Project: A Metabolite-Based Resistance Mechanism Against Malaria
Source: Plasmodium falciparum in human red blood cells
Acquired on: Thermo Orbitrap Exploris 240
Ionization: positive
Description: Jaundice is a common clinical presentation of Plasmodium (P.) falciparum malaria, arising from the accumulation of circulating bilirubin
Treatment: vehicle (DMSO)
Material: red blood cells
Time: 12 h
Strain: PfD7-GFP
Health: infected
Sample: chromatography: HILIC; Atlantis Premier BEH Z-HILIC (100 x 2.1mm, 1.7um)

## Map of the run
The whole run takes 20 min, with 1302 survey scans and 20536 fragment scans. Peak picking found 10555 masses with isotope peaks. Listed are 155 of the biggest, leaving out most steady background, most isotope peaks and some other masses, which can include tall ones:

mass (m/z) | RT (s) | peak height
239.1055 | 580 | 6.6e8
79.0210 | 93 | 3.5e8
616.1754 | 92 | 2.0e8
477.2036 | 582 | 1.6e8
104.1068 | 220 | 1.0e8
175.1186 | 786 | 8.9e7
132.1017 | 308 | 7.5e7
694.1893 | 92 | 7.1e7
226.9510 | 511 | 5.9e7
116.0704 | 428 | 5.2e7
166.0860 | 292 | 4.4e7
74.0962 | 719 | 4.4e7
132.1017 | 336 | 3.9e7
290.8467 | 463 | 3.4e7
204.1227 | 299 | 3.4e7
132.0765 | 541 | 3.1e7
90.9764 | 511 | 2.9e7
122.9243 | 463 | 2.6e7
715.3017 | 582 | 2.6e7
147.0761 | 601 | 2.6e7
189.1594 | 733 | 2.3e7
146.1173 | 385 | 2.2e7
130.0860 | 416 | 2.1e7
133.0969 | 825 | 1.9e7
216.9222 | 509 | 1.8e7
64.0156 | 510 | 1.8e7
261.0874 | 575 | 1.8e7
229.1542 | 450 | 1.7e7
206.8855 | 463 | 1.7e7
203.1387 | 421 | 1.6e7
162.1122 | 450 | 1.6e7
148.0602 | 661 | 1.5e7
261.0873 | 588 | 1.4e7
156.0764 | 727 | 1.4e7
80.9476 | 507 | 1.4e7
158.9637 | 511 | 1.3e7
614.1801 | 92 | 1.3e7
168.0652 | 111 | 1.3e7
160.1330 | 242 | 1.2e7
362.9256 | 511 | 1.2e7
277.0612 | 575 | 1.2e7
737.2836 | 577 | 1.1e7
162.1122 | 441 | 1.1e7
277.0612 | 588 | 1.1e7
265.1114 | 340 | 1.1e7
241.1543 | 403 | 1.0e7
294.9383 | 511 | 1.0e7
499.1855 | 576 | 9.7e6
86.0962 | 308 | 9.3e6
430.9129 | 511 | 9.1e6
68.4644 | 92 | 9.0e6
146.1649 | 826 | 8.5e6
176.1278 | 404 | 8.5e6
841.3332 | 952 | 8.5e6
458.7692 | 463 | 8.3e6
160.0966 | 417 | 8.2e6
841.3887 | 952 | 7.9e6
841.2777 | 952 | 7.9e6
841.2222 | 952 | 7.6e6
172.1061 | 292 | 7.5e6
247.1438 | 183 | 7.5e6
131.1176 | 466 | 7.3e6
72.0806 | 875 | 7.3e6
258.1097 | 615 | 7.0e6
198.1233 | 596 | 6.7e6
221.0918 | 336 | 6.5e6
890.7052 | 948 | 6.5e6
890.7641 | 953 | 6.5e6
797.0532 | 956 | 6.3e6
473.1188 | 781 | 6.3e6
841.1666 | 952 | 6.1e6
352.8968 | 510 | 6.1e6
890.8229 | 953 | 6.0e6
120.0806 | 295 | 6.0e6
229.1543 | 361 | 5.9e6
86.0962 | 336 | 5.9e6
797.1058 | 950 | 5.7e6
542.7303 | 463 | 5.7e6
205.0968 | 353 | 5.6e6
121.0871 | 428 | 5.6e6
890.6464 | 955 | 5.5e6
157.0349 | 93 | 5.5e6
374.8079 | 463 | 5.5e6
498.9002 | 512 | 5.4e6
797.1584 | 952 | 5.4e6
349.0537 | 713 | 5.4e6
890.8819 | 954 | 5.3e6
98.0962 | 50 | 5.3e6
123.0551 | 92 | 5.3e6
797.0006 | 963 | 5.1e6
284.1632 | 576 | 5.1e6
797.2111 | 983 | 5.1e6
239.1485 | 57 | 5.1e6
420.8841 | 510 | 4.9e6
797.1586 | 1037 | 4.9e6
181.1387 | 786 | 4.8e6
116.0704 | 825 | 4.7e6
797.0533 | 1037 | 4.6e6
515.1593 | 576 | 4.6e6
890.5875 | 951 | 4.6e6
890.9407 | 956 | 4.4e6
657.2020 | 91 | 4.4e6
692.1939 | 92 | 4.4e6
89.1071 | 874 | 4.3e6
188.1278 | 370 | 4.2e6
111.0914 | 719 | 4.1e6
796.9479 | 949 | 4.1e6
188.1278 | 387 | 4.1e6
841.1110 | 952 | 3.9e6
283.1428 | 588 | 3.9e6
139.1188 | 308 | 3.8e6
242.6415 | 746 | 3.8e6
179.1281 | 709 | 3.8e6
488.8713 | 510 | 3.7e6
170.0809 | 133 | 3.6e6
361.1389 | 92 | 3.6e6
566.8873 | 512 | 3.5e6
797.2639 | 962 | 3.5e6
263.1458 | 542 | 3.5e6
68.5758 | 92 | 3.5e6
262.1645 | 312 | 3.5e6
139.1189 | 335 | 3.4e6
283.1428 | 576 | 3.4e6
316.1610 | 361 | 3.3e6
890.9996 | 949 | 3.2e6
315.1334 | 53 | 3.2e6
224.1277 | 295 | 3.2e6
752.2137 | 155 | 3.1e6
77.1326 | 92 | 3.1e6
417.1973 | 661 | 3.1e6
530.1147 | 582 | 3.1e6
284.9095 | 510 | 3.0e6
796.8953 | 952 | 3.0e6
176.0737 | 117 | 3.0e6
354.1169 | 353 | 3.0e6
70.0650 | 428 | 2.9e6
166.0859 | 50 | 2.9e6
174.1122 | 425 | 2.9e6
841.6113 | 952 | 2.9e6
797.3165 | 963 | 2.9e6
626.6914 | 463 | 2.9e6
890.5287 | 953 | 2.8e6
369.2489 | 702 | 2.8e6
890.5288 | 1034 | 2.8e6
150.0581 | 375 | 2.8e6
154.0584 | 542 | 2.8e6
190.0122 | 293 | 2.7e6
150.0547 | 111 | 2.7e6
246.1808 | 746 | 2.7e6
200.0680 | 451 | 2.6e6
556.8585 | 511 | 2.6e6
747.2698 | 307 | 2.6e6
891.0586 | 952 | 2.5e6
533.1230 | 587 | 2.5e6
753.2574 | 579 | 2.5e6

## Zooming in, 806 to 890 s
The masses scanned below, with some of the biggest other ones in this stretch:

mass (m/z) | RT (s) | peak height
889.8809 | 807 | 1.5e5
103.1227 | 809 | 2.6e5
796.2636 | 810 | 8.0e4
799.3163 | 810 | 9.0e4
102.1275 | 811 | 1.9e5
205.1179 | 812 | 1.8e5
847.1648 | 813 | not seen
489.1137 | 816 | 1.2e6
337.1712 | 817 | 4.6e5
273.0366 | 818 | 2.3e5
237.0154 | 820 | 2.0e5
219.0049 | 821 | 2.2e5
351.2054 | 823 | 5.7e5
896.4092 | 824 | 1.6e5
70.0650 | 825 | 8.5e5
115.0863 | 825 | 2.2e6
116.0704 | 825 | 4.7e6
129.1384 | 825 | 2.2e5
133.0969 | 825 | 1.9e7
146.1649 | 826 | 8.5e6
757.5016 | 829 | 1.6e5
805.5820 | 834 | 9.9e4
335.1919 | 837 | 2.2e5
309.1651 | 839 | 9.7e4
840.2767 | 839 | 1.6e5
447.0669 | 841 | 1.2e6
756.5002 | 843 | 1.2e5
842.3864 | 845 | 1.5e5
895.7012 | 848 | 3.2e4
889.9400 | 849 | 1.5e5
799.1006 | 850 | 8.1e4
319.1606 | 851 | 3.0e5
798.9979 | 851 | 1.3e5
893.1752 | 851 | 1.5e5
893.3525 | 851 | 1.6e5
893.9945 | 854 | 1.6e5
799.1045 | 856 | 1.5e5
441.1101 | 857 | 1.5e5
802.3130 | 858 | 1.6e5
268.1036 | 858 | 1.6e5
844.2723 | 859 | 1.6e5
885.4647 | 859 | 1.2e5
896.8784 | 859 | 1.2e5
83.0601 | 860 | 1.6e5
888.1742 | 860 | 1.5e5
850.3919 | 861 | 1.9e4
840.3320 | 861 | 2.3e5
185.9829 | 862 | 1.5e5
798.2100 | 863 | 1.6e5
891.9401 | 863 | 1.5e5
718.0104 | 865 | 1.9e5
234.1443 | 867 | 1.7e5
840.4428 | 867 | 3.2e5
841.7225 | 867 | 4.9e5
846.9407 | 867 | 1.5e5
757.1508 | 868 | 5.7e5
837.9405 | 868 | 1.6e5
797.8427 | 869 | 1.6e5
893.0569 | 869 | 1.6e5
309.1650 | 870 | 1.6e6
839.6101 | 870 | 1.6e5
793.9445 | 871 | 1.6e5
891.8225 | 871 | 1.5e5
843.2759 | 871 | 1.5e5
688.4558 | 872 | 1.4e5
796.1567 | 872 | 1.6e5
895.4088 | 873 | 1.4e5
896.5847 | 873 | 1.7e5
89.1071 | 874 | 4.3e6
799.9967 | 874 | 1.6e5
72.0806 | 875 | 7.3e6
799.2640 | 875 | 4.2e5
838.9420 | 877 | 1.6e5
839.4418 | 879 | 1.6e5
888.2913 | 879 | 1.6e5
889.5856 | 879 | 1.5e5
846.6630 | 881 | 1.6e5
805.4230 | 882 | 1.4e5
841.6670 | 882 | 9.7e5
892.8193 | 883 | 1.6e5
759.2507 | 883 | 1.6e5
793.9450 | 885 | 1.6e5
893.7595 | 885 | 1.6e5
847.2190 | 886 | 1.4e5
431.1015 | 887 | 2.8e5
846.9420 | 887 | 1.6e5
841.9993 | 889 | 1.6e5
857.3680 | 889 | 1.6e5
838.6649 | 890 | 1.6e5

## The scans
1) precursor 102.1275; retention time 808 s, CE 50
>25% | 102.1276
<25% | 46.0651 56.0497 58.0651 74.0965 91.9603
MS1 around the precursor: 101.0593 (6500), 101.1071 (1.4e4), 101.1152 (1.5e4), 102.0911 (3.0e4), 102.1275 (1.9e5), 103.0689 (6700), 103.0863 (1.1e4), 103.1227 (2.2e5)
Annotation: Composition C6H16N+; not identified further. Confidence 1.00. Class: Organonitrogen compounds.
Peak formulas, by exact mass: m/z 46.0651 C2H8N+ (C4H8 lost) | m/z 58.0651 C3H8N+ (C3H8 lost) | m/z 74.0965 C4H12N+ (C2H4 lost) | m/z 102.1276 precursor

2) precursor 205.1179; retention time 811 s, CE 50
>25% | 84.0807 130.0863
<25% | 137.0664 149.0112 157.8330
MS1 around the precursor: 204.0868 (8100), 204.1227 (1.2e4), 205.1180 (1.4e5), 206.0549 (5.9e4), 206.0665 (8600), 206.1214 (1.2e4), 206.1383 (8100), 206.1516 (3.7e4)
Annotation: Ion C8H17N2O4+, likely [M+H]+ of C8H16N2O4; structure open. Confidence 0.85. Class: Carboxylic acids and derivatives.
Peak formulas, by exact mass: m/z 84.0807 C5H10N+ | m/z 130.0863 C6H12NO2+ (C2H5NO2 lost)
Chance of each structure for C8H16N2O4 [M+H]+: CML - carboxymethyl lysine, NC(CCCCNCC(=O)O)C(=O)O, p=0.48 | something else, p=0.52

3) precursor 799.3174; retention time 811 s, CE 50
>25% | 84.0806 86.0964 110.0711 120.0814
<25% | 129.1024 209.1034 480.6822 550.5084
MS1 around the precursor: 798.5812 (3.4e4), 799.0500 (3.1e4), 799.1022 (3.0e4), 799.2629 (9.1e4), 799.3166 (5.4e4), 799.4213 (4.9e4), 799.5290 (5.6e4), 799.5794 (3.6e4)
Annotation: By mass alone: 129.1024 C6H13N2O+, 110.0711 C5H8N3+, 86.0964 C5H12N+, 84.0806 C5H10N+. Commonly read as 110.0711 (histidine immonium), 86.0964 (leucine or isoleucine immonium), 84.0806 (lysine or pipecolate immonium), though other structures fit. The spectrum may be mixed.

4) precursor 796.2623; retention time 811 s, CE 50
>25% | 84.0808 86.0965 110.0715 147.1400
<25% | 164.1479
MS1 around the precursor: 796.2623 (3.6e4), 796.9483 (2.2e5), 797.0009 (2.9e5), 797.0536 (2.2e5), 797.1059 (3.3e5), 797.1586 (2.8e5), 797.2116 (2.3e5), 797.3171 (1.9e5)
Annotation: By mass alone: 110.0715 C5H8N3+, 86.0965 C5H12N+, 84.0808 C5H10N+. Commonly read as 110.0715 (histidine immonium), 86.0965 (leucine or isoleucine immonium), 84.0808 (lysine or pipecolate immonium), though other structures fit. The spectrum may be mixed.

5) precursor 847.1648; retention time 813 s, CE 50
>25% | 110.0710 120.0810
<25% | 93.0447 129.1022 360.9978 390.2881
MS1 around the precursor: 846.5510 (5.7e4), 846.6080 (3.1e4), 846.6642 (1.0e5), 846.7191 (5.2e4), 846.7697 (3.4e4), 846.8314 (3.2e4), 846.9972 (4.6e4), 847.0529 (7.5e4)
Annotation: By mass alone: 129.1022 C6H13N2O+, 120.0810 C8H10N+, 110.0710 C5H8N3+, 93.0447 C5H5N2+. Commonly read as 120.0810 (phenylalanine immonium), 110.0710 (histidine immonium), though other structures fit.

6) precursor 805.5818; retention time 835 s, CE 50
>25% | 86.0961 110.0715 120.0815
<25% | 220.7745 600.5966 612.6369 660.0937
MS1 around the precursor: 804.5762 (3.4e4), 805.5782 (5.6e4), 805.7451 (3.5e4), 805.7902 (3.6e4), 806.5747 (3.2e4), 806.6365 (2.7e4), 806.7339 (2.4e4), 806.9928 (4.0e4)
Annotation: By mass alone: 110.0715 C5H8N3+, 86.0961 C5H12N+. Commonly read as 110.0715 (histidine immonium), 86.0961 (leucine or isoleucine immonium), though other structures fit. The spectrum may be mixed.

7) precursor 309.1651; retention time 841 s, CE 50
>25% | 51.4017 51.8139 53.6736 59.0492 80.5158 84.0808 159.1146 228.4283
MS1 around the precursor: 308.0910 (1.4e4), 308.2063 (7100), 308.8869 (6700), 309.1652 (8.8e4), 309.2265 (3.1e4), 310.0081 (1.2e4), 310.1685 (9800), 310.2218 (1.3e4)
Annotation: Composition C12H25N2O7+; not identified further. A better scan would help confirm this. Much of the strong signal is not assigned to this ion.

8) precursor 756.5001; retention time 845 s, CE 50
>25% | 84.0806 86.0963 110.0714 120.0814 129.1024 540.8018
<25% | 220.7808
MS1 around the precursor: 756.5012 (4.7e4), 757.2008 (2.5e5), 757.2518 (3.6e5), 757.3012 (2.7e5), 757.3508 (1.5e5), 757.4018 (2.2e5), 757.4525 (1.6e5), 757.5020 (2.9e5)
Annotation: By mass alone: 129.1024 C6H13N2O+, 110.0714 C5H8N3+, 86.0963 C5H12N+, 84.0806 C5H10N+. Commonly read as 110.0714 (histidine immonium), 86.0963 (leucine or isoleucine immonium), 84.0806 (lysine or pipecolate immonium), though other structures fit. The spectrum may be mixed.

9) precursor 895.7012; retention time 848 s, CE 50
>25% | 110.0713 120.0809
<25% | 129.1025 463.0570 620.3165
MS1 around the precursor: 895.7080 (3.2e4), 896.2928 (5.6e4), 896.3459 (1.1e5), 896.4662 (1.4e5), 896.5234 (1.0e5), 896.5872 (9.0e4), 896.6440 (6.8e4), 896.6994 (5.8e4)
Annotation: By mass alone: 129.1025 C6H13N2O+, 120.0809 C8H10N+, 110.0713 C5H8N3+. Commonly read as 120.0809 (phenylalanine immonium), 110.0713 (histidine immonium), though other structures fit. The spectrum may be mixed.

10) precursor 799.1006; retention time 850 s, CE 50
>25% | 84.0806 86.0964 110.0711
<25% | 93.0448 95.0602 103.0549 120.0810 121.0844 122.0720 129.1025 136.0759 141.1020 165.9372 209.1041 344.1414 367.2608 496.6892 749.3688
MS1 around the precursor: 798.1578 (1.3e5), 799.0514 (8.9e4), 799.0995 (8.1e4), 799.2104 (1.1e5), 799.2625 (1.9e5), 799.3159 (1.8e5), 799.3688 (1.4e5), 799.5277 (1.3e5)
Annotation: By mass alone: 141.1020 C7H13N2O+, 136.0759 C8H10NO+, 129.1025 C6H13N2O+, 120.0810 C8H10N+, 110.0711 C5H8N3+, 95.0602 C5H7N2+, 93.0448 C5H5N2+, 86.0964 C5H12N+, 84.0806 C5H10N+. Commonly read as 120.0810 (phenylalanine immonium), 110.0711 (histidine immonium), 86.0964 (leucine or isoleucine immonium), though other structures fit. The spectrum may be mixed.

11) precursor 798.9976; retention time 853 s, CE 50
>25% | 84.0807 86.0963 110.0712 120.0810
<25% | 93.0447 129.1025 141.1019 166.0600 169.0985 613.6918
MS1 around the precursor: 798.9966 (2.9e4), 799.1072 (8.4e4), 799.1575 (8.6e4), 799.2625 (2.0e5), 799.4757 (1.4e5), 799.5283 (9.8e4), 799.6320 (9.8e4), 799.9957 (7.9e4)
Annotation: By mass alone: 141.1019 C7H13N2O+, 129.1025 C6H13N2O+, 120.0810 C8H10N+, 110.0712 C5H8N3+, 93.0447 C5H5N2+, 86.0963 C5H12N+, 84.0807 C5H10N+. Commonly read as 120.0810 (phenylalanine immonium), 110.0712 (histidine immonium), 86.0963 (leucine or isoleucine immonium), though other structures fit. The spectrum may be mixed.

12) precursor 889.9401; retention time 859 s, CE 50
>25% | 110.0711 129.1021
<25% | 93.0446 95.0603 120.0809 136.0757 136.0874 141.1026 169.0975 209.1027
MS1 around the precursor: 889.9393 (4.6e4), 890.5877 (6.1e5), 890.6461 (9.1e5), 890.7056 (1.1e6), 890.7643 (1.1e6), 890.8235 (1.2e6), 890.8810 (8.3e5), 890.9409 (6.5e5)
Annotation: By mass alone: 169.0975 C8H13N2O2+, 141.1026 C7H13N2O+, 136.0757 C8H10NO+, 129.1021 C6H13N2O+, 120.0809 C8H10N+, 110.0711 C5H8N3+, 95.0603 C5H7N2+, 93.0446 C5H5N2+. Commonly read as 120.0809 (phenylalanine immonium), 110.0711 (histidine immonium), though other structures fit. The spectrum may be mixed.

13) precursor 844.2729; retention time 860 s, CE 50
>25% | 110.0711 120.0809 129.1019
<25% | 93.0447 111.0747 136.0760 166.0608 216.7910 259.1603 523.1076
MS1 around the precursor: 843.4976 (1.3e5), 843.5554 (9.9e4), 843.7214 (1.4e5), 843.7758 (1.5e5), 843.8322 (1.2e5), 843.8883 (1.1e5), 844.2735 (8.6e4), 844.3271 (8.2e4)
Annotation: By mass alone: 136.0760 C8H10NO+, 129.1019 C6H13N2O+, 120.0809 C8H10N+, 110.0711 C5H8N3+, 93.0447 C5H5N2+. Commonly read as 120.0809 (phenylalanine immonium), 110.0711 (histidine immonium), though other structures fit. The spectrum may be mixed.

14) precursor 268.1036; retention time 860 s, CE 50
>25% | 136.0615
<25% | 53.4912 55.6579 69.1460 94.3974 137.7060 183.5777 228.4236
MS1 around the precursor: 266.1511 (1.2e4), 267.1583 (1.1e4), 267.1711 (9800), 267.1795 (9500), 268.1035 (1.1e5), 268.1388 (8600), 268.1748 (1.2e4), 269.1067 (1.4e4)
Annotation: Composition C10H14N5O4+; not identified further. A better scan would help confirm this. Confidence 0.94.
Peak formulas, by exact mass: m/z 136.0615 C5H6N5+
Chance of each structure for C10H13N5O4 [M+H]+: 2-(hydroxymethyl)-5-(2-imino-1H-purin-9-yl)oxolane-3,4-diol, N=c1nc2c(c[nH]1)ncn2C1OC(CO)C(O)C1O, p=0.13 | Adenosine, Nc1ncnc2c1ncn2C1OC(CO)C(O)C1O, p=0.04 | 2-(6-aminopurin-9-yl)oxane-3,4,5-triol, Nc1ncnc2c1ncn2C1OCC(O)C(O)C1O, p=0.04 | something else, p=0.79

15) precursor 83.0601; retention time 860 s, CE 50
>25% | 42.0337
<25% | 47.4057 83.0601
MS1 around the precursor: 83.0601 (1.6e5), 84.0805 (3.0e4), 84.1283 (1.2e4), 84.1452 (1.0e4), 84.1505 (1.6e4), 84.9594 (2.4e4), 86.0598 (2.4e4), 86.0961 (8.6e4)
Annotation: Composition C4H7N2+; not identified further. A better scan would help confirm this. Confidence 0.98.
Peak formulas, by exact mass: m/z 42.0337 C2H4N+ (C2H3N lost) | m/z 83.0601 precursor

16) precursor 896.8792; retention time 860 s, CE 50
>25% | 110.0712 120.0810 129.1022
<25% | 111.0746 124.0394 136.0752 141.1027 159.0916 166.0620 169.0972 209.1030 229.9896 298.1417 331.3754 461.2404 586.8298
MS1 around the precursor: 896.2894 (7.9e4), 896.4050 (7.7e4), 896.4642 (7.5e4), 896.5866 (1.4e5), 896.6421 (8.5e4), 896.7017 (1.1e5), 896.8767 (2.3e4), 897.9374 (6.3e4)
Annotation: By mass alone: 169.0972 C8H13N2O2+, 159.0916 C10H11N2+, 136.0752 C8H10NO+, 129.1022 C6H13N2O+, 120.0810 C8H10N+, 110.0712 C5H8N3+. Commonly read as 120.0810 (phenylalanine immonium), 110.0712 (histidine immonium), though other structures fit. The spectrum may be mixed.

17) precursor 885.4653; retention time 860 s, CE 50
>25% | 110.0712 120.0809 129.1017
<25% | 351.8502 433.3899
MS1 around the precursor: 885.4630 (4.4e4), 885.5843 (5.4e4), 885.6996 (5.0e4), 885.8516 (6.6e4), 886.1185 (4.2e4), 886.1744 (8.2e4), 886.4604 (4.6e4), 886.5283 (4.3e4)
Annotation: By mass alone: 129.1017 C6H13N2O+, 120.0809 C8H10N+, 110.0712 C5H8N3+. Commonly read as 120.0809 (phenylalanine immonium), 110.0712 (histidine immonium), though other structures fit. The spectrum may be mixed.

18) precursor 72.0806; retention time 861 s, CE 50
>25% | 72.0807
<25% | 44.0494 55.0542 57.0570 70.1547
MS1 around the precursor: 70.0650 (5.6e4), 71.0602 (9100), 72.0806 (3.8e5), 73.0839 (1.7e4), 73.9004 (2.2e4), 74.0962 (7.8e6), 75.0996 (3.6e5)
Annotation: Ion C4H10N+, likely [M+H]+ of C4H9N; structure open. Confidence 0.91.
Peak formulas, by exact mass: m/z 44.0494 C2H6N+ (C2H4 lost) | m/z 55.0542 C4H7+ (NH3 lost) | m/z 72.0807 precursor
Chance of each structure: Pyrrolidine, C1CCNC1 as [M+H]+, p=0.21 | 1-amino-2-methylpropan-2-ol, CC(C)(O)CN as [M+H-H2O]+, p=0.05 | something else, p=0.74

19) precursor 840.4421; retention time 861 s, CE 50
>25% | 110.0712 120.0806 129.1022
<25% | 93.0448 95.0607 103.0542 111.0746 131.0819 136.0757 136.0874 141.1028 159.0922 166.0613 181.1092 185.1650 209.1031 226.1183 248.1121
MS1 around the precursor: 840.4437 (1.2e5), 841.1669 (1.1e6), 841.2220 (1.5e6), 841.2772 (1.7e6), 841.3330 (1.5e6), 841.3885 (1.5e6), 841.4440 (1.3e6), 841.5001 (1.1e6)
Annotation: By mass alone: 136.0757 C8H10NO+, 129.1022 C6H13N2O+, 120.0806 C8H10N+, 110.0712 C5H8N3+, 95.0607 C5H7N2+, 93.0448 C5H5N2+. Commonly read as 120.0806 (phenylalanine immonium), 110.0712 (histidine immonium), though other structures fit. The spectrum may be mixed.

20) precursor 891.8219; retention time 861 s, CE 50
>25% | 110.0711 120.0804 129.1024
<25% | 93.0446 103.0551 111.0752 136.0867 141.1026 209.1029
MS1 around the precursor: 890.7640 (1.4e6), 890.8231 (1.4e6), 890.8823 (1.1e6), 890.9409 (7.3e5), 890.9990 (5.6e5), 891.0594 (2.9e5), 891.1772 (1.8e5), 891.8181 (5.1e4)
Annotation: By mass alone: 141.1026 C7H13N2O+, 129.1024 C6H13N2O+, 120.0804 C8H10N+, 110.0711 C5H8N3+, 93.0446 C5H5N2+. Commonly read as 120.0804 (phenylalanine immonium), 110.0711 (histidine immonium), though other structures fit. The spectrum may be mixed.

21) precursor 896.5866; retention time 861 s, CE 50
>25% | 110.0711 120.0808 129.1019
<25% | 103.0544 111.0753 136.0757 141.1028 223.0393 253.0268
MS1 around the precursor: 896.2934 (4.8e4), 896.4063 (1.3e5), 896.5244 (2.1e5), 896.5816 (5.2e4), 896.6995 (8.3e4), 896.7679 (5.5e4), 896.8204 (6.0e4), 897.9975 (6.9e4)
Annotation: By mass alone: 136.0757 C8H10NO+, 129.1019 C6H13N2O+, 120.0808 C8H10N+, 110.0711 C5H8N3+, 103.0544 C8H7+. Commonly read as 120.0808 (phenylalanine immonium), 110.0711 (histidine immonium), though other structures fit. The spectrum may be mixed.

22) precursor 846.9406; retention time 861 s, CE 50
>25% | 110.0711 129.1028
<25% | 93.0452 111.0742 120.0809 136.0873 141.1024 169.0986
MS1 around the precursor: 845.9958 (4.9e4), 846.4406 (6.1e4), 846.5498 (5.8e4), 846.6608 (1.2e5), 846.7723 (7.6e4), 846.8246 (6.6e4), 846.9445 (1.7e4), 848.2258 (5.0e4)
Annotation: By mass alone: 141.1024 C7H13N2O+, 120.0809 C8H10N+, 110.0711 C5H8N3+. Commonly read as 120.0809 (phenylalanine immonium), 110.0711 (histidine immonium), though other structures fit. The spectrum may be mixed.

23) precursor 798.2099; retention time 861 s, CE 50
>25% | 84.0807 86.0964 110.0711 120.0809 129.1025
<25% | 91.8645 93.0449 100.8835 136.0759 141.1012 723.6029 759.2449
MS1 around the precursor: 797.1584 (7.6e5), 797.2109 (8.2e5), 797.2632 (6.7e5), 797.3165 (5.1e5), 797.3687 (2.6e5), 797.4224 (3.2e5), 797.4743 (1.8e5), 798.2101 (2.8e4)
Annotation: By mass alone: 136.0759 C8H10NO+, 129.1025 C6H13N2O+, 120.0809 C8H10N+, 110.0711 C5H8N3+, 93.0449 C5H5N2+, 86.0964 C5H12N+, 84.0807 C5H10N+. Commonly read as 120.0809 (phenylalanine immonium), 110.0711 (histidine immonium), 86.0964 (leucine or isoleucine immonium), though other structures fit. The spectrum may be mixed.

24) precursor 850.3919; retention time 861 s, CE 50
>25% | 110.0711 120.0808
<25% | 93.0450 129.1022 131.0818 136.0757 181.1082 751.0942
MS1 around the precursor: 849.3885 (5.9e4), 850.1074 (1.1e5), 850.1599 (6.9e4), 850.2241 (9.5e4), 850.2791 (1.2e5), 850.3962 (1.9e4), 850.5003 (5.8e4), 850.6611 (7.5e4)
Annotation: By mass alone: 136.0757 C8H10NO+, 131.0818 C5H11N2O2+, 129.1022 C6H13N2O+, 120.0808 C8H10N+, 110.0711 C5H8N3+, 93.0450 C5H5N2+. Commonly read as 120.0808 (phenylalanine immonium), 110.0711 (histidine immonium), though other structures fit. The spectrum may be mixed.

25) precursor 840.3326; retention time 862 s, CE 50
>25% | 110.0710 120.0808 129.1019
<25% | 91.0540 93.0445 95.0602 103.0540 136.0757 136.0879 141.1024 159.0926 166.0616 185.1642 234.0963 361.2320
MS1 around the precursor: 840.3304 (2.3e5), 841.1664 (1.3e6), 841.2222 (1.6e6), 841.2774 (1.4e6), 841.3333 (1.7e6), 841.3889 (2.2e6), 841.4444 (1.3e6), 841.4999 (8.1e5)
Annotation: By mass alone: 141.1024 C7H13N2O+, 136.0757 C8H10NO+, 129.1019 C6H13N2O+, 120.0808 C8H10N+, 110.0710 C5H8N3+, 103.0540 C8H7+, 95.0602 C5H7N2+, 93.0445 C5H5N2+, 91.0540 C7H7+. Commonly read as 120.0808 (phenylalanine immonium), 110.0710 (histidine immonium), though other structures fit. The spectrum may be mixed.

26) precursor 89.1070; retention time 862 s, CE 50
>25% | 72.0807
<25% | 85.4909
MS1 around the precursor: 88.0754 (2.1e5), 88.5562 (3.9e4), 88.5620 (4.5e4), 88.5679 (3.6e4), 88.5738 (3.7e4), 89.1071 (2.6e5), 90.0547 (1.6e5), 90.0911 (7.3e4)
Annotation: Comes out with scan 18, and together they fit one molecule, C4H9N, as [M+H]+ there and [M+NH4]+ here. So this ion is probably C4H13N2+.
Peak formulas, by exact mass: m/z 72.0807 C4H10N+ (NH3 lost)

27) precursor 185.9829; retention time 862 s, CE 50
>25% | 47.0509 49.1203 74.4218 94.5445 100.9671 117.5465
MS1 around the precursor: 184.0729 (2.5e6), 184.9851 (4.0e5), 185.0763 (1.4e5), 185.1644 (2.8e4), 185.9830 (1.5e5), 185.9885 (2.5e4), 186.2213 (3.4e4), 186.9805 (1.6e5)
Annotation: Reads as inorganic or metal-containing ion. A better scan would help confirm this. Confidence 0.78.

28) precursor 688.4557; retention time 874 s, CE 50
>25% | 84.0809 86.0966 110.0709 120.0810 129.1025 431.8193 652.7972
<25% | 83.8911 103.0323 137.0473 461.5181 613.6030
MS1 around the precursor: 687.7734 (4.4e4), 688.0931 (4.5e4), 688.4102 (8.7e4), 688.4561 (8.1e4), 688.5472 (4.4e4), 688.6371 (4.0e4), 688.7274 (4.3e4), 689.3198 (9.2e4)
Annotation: Tentative formulas, best first: C35H66N3O8S+, score 0.62. Assuming C35H66N3O8S+: peaks explained: 129.1025 C6H13N2O+, 120.0810 C8H10N+, 110.0709 C5H8N3+, 103.0323 C3H7N2S+, 86.0966 C5H12N+, 84.0809 C5H10N+. The spectrum may be mixed.

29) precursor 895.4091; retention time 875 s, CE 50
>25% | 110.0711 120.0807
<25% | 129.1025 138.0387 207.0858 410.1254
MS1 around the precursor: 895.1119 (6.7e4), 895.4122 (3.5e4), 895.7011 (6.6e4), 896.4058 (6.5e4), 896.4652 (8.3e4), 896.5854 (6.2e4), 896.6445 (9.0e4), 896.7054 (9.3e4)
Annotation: By mass alone: 129.1025 C6H13N2O+, 120.0807 C8H10N+, 110.0711 C5H8N3+. Commonly read as 120.0807 (phenylalanine immonium), 110.0711 (histidine immonium), though other structures fit. The spectrum may be mixed.

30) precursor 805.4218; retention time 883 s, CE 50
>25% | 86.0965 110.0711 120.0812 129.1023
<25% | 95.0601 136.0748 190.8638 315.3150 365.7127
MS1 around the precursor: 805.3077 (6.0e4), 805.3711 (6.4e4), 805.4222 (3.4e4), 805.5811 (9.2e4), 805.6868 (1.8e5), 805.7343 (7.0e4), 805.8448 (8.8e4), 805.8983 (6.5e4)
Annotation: By mass alone: 129.1023 C6H13N2O+, 110.0711 C5H8N3+, 95.0601 C5H7N2+, 86.0965 C5H12N+. Commonly read as 110.0711 (histidine immonium), 86.0965 (leucine or isoleucine immonium), though other structures fit. The spectrum may be mixed.

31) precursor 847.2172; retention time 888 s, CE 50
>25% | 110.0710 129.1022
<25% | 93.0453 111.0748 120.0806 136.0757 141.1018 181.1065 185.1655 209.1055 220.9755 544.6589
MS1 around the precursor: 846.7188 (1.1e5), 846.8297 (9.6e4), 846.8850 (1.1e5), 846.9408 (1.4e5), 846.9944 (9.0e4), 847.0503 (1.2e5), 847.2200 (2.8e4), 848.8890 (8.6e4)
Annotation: By mass alone: 141.1018 C7H13N2O+, 136.0757 C8H10NO+, 129.1022 C6H13N2O+, 120.0806 C8H10N+, 110.0710 C5H8N3+. Commonly read as 120.0806 (phenylalanine immonium), 110.0710 (histidine immonium), though other structures fit. The spectrum may be mixed.

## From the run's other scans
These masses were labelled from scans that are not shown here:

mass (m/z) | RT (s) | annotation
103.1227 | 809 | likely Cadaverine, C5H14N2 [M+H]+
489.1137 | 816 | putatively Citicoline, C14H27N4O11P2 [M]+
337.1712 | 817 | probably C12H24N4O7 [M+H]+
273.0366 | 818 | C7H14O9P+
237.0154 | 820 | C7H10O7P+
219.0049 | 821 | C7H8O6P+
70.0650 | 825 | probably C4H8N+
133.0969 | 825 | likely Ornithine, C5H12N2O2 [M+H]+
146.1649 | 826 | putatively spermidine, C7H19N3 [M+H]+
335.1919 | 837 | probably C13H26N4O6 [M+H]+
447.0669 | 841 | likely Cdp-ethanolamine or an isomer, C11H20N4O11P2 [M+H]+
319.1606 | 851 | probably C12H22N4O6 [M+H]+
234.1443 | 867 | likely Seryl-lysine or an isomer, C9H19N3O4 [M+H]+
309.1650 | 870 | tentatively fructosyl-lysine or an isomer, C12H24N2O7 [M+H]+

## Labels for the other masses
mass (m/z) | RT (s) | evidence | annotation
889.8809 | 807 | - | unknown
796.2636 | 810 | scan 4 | unknown
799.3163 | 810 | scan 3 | unknown
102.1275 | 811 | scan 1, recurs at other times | C6H16N+ (perhaps background, or a peak's tail)
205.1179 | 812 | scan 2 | probably C8H16N2O4 [M+H]+
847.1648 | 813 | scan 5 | unknown
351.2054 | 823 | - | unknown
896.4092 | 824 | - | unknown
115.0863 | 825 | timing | probably [M+H-H2O]+ of the molecule that gives 133.0969 (likely Ornithine)
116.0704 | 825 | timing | probably [M+H-NH3]+ of the molecule that gives 133.0969 (likely Ornithine)
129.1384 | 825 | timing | probably [M+H-NH3]+ of the molecule that gives 146.1649 (putatively spermidine)
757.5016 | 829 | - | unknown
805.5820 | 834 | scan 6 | unknown
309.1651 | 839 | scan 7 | probably C12H25N2O7+ (the spectrum may be mixed)
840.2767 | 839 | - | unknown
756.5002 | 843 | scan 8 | unknown
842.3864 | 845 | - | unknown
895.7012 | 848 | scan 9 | unknown
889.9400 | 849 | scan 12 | unknown
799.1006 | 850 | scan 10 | unknown
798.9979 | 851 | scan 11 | unknown
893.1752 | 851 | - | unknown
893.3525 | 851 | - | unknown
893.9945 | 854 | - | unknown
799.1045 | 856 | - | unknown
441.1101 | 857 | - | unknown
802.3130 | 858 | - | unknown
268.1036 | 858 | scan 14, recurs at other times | probably C10H14N5O4+ (perhaps background, or a peak's tail)
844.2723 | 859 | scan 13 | unknown
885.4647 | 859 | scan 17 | unknown
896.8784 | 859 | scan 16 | unknown
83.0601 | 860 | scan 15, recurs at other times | probably C4H7N2+ (perhaps background, or a peak's tail)
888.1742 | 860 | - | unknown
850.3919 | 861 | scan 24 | unknown
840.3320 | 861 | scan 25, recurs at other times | unknown (perhaps background, or a peak's tail)
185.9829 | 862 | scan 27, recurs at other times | probably an inorganic or metal-containing ion (perhaps background, or a peak's tail)
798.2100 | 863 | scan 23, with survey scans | probably an isotope peak of 796.2098
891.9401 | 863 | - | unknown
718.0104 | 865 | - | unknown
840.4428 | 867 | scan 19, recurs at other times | unknown (perhaps background, or a peak's tail)
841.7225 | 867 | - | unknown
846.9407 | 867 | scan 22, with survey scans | probably an isotope peak of 846.2765
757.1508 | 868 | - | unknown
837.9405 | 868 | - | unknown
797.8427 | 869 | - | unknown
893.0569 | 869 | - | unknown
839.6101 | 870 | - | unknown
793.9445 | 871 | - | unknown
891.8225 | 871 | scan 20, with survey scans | probably an isotope peak of 889.8217
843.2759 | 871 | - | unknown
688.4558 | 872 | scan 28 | unknown
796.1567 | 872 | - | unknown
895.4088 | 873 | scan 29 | unknown
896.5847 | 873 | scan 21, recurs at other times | unknown (perhaps background, or a peak's tail)
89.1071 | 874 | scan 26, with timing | probably [M+NH4]+ of the molecule that gives 72.0806 (C4H9N)
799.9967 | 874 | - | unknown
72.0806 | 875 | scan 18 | probably C4H9N [M+H]+
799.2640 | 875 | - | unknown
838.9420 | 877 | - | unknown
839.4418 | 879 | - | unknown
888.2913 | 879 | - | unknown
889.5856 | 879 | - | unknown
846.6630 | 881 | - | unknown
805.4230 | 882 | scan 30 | unknown
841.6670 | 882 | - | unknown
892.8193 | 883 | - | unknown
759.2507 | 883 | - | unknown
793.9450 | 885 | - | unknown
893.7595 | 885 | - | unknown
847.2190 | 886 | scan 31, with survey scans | probably an isotope peak of 846.5510
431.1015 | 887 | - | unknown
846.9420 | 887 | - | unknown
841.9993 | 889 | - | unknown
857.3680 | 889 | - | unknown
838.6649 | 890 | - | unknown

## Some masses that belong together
- At 825 s, 3 masses probably come from one molecule, likely Ornithine (C5H12N2O2): 133.0969 [M+H]+, 115.0863 [M+H-H2O]+ and 116.0704 [M+H-NH3]+.
- At 826 s, 2 masses probably come from one molecule, putatively spermidine (C7H19N3): 146.1649 [M+H]+ and 129.1384 [M+H-NH3]+.
- At 875 s, 2 masses probably come from one molecule, C4H9N: 72.0806 [M+H]+ and 89.1071 [M+NH4]+.